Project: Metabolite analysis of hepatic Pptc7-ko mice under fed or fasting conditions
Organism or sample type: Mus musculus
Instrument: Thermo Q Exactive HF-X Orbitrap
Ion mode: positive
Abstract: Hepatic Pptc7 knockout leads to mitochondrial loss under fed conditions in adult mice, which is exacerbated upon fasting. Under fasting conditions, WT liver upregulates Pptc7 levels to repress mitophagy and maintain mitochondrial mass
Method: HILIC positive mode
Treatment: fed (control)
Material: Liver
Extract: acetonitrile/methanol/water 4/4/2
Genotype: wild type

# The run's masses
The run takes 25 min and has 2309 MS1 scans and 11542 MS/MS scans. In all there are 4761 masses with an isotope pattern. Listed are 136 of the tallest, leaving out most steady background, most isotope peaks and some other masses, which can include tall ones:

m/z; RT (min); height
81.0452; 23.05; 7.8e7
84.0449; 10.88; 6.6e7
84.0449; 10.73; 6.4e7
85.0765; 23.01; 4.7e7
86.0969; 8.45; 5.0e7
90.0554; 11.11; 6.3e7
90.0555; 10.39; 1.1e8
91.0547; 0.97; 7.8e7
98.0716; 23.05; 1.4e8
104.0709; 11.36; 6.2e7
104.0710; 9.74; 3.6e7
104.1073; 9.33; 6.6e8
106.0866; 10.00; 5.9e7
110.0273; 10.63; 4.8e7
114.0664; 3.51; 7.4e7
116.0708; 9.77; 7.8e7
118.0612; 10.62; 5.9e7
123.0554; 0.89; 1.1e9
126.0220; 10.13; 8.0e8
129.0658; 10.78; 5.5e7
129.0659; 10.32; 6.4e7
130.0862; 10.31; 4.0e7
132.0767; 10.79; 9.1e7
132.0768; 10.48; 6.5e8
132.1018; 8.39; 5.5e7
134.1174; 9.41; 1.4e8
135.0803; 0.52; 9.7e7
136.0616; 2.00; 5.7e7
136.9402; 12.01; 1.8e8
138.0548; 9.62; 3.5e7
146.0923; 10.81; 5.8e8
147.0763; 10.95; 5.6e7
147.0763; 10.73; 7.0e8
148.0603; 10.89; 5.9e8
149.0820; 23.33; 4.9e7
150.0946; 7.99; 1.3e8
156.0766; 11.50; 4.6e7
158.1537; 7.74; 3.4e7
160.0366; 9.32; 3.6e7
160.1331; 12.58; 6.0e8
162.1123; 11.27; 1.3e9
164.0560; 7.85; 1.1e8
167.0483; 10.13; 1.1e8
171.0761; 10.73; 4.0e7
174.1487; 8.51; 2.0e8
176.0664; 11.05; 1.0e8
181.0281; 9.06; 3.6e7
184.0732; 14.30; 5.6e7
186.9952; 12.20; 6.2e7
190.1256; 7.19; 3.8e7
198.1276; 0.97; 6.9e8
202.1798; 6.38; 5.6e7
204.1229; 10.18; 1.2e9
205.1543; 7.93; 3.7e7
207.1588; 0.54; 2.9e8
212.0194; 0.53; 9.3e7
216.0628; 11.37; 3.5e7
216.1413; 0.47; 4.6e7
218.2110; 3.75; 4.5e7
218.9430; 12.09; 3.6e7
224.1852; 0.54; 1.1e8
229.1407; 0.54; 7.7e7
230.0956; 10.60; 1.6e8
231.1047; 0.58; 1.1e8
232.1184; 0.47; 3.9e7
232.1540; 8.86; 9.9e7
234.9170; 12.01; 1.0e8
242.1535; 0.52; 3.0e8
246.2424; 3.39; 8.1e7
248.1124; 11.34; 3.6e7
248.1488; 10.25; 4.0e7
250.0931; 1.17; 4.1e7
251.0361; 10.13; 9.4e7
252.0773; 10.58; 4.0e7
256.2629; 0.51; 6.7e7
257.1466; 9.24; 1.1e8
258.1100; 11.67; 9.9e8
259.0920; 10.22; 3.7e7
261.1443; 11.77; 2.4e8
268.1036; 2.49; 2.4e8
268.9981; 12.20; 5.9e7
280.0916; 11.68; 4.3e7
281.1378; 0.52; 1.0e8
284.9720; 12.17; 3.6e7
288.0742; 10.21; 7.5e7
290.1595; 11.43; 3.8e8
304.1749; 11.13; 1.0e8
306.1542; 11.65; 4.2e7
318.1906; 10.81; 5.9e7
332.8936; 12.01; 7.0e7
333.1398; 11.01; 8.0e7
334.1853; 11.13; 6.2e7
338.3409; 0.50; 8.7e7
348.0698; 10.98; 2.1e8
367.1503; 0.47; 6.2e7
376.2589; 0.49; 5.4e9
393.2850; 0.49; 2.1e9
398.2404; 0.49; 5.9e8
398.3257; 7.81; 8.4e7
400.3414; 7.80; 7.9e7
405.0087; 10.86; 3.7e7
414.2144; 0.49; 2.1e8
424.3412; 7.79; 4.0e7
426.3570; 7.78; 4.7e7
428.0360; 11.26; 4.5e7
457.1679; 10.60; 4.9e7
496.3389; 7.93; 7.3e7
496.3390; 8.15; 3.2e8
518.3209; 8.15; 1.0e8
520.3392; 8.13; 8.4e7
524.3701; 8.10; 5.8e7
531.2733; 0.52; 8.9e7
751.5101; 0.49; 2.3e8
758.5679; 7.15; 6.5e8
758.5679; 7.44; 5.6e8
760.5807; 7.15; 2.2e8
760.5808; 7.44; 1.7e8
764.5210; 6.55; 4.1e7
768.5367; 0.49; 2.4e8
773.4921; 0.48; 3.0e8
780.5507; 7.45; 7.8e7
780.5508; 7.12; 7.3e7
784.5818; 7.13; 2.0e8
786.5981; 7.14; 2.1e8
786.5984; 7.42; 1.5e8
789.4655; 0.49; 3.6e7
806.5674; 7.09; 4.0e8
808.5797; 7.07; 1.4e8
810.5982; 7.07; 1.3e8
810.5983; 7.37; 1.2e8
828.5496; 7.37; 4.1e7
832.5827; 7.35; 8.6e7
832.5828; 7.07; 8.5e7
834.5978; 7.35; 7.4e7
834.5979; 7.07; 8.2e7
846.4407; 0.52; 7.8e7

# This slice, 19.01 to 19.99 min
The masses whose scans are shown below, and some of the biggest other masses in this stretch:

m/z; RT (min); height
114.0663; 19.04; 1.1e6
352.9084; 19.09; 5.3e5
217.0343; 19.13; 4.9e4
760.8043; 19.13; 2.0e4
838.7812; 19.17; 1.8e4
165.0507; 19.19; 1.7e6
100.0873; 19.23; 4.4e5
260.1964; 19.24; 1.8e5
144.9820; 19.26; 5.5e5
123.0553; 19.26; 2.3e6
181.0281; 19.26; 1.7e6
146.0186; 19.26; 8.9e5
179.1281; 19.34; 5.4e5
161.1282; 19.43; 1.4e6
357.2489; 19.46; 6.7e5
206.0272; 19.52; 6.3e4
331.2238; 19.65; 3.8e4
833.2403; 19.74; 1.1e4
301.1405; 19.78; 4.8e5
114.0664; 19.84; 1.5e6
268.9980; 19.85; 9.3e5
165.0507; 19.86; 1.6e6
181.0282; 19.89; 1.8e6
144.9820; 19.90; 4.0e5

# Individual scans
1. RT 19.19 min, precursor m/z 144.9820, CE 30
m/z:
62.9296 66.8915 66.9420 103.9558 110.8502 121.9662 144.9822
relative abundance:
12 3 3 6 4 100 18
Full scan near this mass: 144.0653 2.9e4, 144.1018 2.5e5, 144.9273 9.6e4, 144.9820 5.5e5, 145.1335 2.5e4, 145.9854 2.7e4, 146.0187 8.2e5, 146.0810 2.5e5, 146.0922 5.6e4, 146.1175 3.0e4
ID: Likely inorganic or metal-containing ion.

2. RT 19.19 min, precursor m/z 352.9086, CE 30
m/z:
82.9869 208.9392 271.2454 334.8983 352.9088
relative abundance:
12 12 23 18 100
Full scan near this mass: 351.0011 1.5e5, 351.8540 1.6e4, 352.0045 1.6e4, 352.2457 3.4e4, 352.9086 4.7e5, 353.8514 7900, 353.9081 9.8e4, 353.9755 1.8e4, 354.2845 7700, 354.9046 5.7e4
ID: Likely inorganic or metal-containing ion.

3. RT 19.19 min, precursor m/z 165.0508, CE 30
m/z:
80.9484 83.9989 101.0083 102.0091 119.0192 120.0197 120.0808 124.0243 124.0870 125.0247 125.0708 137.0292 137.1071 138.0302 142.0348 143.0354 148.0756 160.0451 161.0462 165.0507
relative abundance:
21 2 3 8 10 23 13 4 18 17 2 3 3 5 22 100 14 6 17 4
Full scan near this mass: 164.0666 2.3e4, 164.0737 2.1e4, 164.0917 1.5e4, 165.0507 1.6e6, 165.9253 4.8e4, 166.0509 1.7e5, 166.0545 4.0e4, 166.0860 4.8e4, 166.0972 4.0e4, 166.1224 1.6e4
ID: Likely magnesium adduct ion: MgC6H9N2O2+. This scan alone may not settle the call.

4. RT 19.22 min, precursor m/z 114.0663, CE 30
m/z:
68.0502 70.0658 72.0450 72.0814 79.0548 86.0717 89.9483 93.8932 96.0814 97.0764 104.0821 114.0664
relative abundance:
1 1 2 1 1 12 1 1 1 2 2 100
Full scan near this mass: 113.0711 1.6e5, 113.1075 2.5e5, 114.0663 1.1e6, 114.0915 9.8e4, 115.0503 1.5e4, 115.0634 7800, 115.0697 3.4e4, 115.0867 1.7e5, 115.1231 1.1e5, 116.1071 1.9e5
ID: Tentatively Creatinine, CN1CC(=O)NC1=N or a related isomer (C4H7N3O, [M+H]+). Likely class: Carboxylic acids and derivatives.
Candidates, with the chance of each: Creatinine, CN1CC(=O)NC1=N as [M+H]+ 0.38; Creatine, CN(CC(=O)O)C(=N)N as [M+H-H2O]+ 0.07; not listed 0.55
Assigned peaks: 72.0450: C3H6NO+; 86.0717: C3H8N3+; 114.0664: C4H8N3O+ precursor

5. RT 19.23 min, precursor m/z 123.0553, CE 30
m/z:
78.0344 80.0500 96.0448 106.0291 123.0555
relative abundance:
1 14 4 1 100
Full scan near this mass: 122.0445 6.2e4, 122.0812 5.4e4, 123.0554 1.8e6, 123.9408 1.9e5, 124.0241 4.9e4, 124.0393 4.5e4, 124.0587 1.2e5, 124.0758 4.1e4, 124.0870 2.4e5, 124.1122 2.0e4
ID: [M+H]+ of C6H6N2O; best candidate, uncertain: Nicotinamide, NC(=O)c1cccnc1. Likely class: Pyridines and derivatives.
Candidates for C6H6N2O [M+H]+, with the chance of each: Nicotinamide, NC(=O)c1cccnc1 0.64; not listed 0.36
Assigned peaks: 80.0500: C5H6N+; 96.0448: C5H6NO+; 106.0291: C6H4NO+; 123.0555: C6H7N2O+ precursor

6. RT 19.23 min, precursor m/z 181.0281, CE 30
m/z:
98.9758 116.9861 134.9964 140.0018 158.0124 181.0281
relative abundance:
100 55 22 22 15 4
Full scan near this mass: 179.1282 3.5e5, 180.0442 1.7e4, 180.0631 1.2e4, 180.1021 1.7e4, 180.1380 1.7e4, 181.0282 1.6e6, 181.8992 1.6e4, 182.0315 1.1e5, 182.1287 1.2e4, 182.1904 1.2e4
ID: Likely calcium adduct ion: CaC6H9N2O2+.

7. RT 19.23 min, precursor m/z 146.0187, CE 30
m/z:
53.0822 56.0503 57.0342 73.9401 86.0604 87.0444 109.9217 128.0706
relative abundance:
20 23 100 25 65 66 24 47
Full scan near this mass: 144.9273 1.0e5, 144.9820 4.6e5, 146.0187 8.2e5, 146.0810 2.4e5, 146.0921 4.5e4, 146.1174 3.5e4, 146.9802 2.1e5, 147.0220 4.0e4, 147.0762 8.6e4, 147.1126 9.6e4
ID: Not annotated.

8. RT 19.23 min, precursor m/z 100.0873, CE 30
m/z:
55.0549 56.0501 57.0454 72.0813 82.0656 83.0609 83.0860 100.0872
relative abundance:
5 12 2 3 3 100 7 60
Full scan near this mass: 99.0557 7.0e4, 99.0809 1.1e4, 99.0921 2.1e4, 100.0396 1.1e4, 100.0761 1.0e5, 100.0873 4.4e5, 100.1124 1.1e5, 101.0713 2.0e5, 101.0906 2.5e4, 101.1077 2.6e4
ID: Precursor loses NH3 to 83.0609. By mass alone: 83.0860 C6H11+, 83.0609 C4H7N2+.

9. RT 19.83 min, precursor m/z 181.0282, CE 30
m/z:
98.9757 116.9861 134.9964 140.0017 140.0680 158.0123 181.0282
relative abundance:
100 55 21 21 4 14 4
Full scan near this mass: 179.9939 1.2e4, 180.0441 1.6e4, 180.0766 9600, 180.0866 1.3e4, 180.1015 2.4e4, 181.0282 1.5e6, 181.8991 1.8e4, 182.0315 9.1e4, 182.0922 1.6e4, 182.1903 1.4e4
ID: Likely calcium adduct ion: CaC6H9N2O2+.

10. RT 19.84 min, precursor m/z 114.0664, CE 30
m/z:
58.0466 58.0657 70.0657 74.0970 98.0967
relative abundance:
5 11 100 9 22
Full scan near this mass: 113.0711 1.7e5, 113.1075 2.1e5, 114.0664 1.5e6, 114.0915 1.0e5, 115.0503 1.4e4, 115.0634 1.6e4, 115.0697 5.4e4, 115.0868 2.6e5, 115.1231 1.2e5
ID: Ion C4H8N3O+, likely [M+H]+ of C4H7N3O; structure open.

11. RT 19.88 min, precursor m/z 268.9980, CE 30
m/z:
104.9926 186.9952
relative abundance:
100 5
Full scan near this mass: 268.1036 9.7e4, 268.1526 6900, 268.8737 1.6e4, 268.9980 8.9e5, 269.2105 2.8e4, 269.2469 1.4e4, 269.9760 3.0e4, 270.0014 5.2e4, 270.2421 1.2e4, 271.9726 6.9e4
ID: Likely salt cluster ion: C6H9O6Na4+.

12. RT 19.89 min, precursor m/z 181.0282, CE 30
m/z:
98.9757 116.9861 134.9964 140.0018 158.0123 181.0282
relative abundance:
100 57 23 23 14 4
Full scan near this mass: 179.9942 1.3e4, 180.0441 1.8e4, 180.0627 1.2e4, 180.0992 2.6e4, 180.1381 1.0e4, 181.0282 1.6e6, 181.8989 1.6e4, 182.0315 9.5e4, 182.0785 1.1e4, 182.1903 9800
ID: Likely calcium adduct ion: CaC6H9N2O2+.

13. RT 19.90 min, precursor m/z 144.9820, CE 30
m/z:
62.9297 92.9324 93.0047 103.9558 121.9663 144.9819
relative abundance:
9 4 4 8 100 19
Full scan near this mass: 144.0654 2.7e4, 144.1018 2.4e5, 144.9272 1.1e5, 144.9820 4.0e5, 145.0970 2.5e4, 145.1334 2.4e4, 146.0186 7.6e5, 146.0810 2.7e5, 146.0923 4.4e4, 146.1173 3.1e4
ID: Likely inorganic or metal-containing ion.

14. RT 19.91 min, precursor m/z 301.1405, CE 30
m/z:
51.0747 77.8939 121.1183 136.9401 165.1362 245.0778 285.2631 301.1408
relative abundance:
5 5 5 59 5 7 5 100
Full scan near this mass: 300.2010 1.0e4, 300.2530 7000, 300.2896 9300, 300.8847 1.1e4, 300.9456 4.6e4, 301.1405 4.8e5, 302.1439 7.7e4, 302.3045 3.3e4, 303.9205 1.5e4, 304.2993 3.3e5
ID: Best ion formula, uncertain: C16H22NaO4+.

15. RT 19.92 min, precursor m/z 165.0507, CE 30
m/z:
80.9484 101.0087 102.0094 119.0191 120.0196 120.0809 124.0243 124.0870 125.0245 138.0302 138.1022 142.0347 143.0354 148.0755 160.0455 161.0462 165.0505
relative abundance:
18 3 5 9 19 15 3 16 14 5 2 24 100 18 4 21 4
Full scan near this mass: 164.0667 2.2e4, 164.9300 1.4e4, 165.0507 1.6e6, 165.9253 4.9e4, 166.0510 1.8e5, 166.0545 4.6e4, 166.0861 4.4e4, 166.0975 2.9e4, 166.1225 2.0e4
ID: Likely magnesium adduct ion: MgC6H9N2O2+. This scan alone may not settle the call.

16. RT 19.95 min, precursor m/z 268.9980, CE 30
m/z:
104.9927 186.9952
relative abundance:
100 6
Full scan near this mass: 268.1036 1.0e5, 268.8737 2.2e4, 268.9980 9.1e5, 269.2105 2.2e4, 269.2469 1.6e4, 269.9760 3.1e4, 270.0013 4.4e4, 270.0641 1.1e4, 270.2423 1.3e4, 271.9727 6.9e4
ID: Likely salt cluster ion: C6H9O6Na4+.

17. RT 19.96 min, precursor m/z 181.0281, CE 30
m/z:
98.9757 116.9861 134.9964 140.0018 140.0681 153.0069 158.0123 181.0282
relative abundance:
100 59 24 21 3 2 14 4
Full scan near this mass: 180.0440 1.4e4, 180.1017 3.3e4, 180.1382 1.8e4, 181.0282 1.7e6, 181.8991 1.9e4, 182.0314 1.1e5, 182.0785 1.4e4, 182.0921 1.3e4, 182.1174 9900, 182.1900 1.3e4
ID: Likely calcium adduct ion: CaC6H9N2O2+.

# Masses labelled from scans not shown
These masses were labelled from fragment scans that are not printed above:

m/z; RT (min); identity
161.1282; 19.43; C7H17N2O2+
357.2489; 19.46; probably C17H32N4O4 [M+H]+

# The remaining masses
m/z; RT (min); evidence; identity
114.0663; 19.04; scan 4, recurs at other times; tentatively Creatinine or an isomer, C4H7N3O [M+H]+ (perhaps background, or a peak's tail)
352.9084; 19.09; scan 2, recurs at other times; probably an inorganic or metal-containing ion (perhaps background, or a peak's tail)
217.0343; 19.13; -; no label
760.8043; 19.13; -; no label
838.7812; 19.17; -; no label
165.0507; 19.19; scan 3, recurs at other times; probably a magnesium adduct ion (perhaps background, or a peak's tail)
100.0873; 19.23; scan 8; no label
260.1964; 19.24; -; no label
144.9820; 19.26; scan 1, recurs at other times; probably an inorganic or metal-containing ion (perhaps background, or a peak's tail)
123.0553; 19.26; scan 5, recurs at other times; tentatively Nicotinamide, C6H6N2O [M+H]+ (perhaps background, or a peak's tail)
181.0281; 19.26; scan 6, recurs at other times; probably a calcium adduct ion (perhaps background, or a peak's tail)
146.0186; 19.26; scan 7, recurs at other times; no label (perhaps background, or a peak's tail)
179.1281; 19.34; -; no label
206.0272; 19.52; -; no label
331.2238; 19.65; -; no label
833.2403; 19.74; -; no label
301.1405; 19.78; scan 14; tentatively C16H22NaO4+
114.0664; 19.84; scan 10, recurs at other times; probably C4H7N3O [M+H]+ (perhaps background, or a peak's tail)
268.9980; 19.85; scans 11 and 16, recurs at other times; probably a salt cluster ion (perhaps background, or a peak's tail)
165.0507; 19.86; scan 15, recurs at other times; probably a magnesium adduct ion (perhaps background, or a peak's tail)
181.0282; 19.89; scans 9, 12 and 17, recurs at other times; probably a calcium adduct ion (perhaps background, or a peak's tail)
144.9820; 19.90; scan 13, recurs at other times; probably an inorganic or metal-containing ion (perhaps background, or a peak's tail)